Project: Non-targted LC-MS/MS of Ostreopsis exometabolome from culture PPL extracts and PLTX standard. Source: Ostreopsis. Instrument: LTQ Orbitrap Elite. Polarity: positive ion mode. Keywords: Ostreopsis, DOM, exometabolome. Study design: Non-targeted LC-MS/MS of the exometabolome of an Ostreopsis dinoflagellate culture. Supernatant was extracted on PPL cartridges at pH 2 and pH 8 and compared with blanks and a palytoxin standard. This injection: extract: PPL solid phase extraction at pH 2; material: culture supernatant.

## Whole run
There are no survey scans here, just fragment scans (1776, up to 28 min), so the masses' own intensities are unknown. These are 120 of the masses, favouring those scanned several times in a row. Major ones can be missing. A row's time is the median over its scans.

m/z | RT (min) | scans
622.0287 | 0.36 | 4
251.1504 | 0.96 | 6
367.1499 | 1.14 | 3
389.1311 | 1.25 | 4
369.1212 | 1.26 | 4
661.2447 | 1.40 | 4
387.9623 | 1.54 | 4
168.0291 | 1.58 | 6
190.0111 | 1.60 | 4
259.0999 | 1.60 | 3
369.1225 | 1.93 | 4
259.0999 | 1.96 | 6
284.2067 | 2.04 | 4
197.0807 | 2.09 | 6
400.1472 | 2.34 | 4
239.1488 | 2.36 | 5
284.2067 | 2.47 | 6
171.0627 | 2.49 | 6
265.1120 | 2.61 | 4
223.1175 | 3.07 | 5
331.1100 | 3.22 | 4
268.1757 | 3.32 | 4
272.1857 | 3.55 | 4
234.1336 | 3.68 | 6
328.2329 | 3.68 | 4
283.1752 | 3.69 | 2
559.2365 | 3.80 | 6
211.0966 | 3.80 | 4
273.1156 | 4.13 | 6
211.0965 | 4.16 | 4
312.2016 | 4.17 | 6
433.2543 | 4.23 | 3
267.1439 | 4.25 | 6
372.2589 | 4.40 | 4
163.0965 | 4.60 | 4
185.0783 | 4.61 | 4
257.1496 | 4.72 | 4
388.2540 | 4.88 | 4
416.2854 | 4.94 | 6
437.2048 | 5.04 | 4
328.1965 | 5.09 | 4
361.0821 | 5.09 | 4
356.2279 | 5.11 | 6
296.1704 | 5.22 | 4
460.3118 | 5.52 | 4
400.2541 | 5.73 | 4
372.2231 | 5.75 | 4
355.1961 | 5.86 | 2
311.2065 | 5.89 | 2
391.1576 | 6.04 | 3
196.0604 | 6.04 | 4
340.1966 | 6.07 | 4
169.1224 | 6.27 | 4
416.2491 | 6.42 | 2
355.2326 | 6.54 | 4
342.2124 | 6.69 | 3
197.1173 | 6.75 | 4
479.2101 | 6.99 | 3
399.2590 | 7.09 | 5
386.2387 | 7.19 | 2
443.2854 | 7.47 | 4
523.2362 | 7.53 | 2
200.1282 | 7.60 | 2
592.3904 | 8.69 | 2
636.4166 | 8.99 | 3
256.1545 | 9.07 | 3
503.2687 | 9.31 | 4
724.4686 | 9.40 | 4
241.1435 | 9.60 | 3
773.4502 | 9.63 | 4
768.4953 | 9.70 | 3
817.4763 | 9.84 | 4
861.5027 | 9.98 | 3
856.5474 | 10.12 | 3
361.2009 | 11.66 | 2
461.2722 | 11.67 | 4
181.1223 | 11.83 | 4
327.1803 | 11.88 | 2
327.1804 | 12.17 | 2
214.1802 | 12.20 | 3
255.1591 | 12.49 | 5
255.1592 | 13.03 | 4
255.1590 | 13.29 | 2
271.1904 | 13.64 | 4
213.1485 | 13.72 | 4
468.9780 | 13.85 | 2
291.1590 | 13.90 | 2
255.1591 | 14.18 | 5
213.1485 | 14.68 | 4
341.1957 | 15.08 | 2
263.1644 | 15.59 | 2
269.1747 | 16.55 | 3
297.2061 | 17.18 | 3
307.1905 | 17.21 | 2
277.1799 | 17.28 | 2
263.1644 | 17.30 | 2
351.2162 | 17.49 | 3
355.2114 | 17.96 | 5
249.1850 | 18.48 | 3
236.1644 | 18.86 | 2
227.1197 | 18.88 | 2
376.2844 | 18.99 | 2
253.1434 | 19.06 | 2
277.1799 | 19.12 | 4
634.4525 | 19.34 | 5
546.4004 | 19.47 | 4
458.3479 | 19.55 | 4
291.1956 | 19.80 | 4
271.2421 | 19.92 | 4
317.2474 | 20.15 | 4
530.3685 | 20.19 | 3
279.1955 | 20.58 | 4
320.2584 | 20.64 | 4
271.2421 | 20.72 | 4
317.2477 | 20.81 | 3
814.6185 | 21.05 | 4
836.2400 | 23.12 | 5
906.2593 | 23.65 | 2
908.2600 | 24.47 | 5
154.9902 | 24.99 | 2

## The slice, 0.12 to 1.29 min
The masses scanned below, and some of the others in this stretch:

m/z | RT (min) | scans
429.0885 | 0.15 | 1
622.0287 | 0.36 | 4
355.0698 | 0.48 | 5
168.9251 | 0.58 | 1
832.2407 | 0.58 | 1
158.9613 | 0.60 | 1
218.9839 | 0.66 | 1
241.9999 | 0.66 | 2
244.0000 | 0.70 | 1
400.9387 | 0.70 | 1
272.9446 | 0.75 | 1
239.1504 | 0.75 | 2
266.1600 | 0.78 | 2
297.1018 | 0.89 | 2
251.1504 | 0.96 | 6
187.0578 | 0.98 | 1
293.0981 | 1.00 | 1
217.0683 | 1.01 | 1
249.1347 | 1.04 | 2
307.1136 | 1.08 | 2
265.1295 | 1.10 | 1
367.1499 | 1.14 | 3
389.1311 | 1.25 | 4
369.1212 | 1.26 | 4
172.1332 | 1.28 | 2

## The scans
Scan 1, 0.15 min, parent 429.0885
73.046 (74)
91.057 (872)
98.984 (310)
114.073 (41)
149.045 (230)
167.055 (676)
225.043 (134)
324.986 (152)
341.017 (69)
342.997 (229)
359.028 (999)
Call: Likely siloxane background ion. Estimated probability 0.95.

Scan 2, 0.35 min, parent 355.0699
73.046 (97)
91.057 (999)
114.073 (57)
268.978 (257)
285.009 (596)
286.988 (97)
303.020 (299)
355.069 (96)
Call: Likely siloxane background ion. Estimated probability 0.95.

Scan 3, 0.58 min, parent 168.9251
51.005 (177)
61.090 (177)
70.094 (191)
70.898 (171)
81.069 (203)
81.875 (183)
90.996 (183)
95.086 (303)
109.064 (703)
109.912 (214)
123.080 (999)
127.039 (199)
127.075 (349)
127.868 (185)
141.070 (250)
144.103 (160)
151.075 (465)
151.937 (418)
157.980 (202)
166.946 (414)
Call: Unassigned.

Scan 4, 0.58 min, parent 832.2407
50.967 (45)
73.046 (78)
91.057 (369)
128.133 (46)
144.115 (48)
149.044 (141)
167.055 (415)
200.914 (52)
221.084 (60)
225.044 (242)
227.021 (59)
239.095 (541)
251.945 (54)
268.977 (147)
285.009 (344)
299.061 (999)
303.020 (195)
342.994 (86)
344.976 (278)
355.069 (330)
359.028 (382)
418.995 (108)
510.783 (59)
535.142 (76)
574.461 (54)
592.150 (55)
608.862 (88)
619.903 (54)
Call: Likely siloxane background ion. Estimated probability 0.95.

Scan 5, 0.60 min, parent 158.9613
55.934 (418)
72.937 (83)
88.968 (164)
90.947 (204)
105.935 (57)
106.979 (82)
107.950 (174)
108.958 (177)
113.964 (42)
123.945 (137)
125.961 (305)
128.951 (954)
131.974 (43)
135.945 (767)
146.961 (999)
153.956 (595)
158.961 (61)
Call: Likely salt cluster ion. Estimated probability 0.80.

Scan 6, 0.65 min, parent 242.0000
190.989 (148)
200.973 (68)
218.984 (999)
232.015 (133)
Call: Likely inorganic or metal-containing ion. Estimated probability 0.80.

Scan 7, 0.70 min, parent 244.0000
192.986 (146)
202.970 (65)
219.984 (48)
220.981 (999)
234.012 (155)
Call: Likely inorganic or metal-containing ion. Estimated probability 0.80.

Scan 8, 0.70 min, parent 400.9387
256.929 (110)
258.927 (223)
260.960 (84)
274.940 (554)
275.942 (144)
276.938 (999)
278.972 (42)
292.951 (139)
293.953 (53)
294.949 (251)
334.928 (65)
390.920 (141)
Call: Likely inorganic or metal-containing ion. Estimated probability 0.80.

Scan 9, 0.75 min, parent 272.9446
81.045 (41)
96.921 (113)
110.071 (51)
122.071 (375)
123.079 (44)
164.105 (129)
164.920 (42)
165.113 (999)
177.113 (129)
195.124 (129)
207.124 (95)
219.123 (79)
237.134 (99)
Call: Likely inorganic or metal-containing ion. This scan alone may not settle the call. Estimated probability 0.78.

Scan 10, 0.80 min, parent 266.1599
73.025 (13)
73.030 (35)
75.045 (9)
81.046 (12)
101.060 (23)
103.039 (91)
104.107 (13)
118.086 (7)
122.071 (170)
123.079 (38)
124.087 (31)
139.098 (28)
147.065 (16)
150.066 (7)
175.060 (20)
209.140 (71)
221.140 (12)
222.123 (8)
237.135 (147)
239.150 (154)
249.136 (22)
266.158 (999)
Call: Fragments with one fitting formula: 147.065 C6H11O4+, 139.098 C6H11N4+, 124.087 C6H10N3+, 122.071 C6H8N3+, 104.107 C5H14NO+, 103.039 C4H7O3+, 101.060 C5H9O2+.

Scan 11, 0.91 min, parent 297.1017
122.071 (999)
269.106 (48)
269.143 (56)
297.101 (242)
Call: Best ion formula, uncertain: C12H17N4O3S+. Estimated probability 0.78.
Assigned peaks:
  122.071 C6H8N3+
  269.106 C11H17N4O2S+
  297.101 C12H17N4O3S+ precursor

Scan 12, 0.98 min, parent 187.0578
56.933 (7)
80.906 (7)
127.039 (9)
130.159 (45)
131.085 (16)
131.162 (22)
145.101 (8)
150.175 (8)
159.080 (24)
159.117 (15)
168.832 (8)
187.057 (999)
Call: Not annotated.

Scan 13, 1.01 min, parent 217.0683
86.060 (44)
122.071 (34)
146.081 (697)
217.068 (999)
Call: Fragments with one fitting formula: 86.060 C4H8NO+.

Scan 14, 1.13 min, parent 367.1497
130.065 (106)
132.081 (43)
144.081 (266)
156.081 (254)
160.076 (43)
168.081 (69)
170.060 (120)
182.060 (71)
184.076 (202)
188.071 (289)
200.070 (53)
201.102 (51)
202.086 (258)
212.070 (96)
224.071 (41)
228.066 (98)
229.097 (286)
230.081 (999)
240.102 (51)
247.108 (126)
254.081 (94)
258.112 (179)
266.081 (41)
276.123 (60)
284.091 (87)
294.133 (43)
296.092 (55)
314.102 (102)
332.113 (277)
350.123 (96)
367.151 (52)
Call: Likely 1-beta-D-Glucopyranosyl-L-tryptophan, NC(Cc1cn(C2OC(CO)C(O)C(O)C2O)c2ccccc12)C(=O)O or a close isomer (C17H22N2O7, [M+H]+). Estimated probability 0.75.
Assigned peaks:
  130.065 C9H8N+
  132.081 C9H10N+
  144.081 C10H10N+
  156.081 C11H10N+
  160.076 C10H10NO+
  168.081 C12H10N+
  170.060 C11H8NO+
  182.060 C12H8NO+
  184.076 C12H10NO+
  188.071 C11H10NO2+
  200.070 C12H10NO2+
  201.102 C12H13N2O+
  202.086 C12H12NO2+
  224.071 C14H10NO2+
  229.097 C13H13N2O2+
  230.081 C13H12NO3+
  240.102 C15H14NO2+
  247.108 C13H15N2O3+
  254.081 C15H12NO3+
  258.112 C15H16NO3+
  266.081 C16H12NO3+
  276.123 C15H18NO4+
  284.091 C16H14NO4+
  294.133 C15H20NO5+
  296.092 C17H14NO4+
  314.102 C17H16NO5+
  332.113 C17H18NO6+
  350.123 C17H20NO7+
  367.151 C17H23N2O7+ precursor

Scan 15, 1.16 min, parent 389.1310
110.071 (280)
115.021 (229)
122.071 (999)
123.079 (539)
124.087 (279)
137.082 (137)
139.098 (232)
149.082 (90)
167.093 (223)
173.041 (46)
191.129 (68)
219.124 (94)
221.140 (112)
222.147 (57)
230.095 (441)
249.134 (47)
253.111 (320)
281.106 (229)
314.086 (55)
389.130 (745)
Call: Composition C17H22N2NaO7+; not identified further. Another ion of the same compound would help confirm this.

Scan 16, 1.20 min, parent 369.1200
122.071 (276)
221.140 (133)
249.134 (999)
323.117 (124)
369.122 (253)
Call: Best ion formula, uncertain: C15H21N4O5S+. Estimated probability 0.63.
Assigned peaks:
  122.071 C6H8N3+
  221.140 C11H17N4O+
  249.134 C12H17N4O2+
  323.117 C14H19N4O3S+
  369.122 C15H21N4O5S+ precursor

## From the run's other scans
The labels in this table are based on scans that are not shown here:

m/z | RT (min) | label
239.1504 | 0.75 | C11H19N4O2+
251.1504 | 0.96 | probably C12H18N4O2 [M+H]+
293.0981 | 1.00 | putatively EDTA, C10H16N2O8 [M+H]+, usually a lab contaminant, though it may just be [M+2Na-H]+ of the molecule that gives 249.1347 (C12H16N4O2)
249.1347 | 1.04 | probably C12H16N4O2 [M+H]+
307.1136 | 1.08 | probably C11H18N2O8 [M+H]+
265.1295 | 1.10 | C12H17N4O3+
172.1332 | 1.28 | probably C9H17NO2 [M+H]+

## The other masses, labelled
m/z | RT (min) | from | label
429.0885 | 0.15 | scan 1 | probably a siloxane background ion
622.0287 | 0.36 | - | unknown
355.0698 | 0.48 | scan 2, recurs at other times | probably a siloxane background ion (perhaps background, or a peak's tail)
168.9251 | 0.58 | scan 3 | unknown
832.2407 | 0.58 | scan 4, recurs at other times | probably a siloxane background ion (perhaps background, or a peak's tail)
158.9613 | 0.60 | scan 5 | probably a salt cluster ion
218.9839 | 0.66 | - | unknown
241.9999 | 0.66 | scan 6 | probably an inorganic or metal-containing ion
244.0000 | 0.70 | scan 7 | probably an inorganic or metal-containing ion
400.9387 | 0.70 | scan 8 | probably an inorganic or metal-containing ion
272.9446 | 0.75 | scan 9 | probably an inorganic or metal-containing ion
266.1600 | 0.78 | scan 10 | unknown
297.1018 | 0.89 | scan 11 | tentatively C12H17N4O3S+
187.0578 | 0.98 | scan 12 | unknown
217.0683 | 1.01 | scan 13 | unknown
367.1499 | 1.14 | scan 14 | likely 1-beta-D-Glucopyranosyl-L-tryptophan or an isomer, C17H22N2O7 [M+H]+
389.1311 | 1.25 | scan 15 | probably C17H22N2NaO7+
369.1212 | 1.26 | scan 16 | tentatively C15H21N4O5S+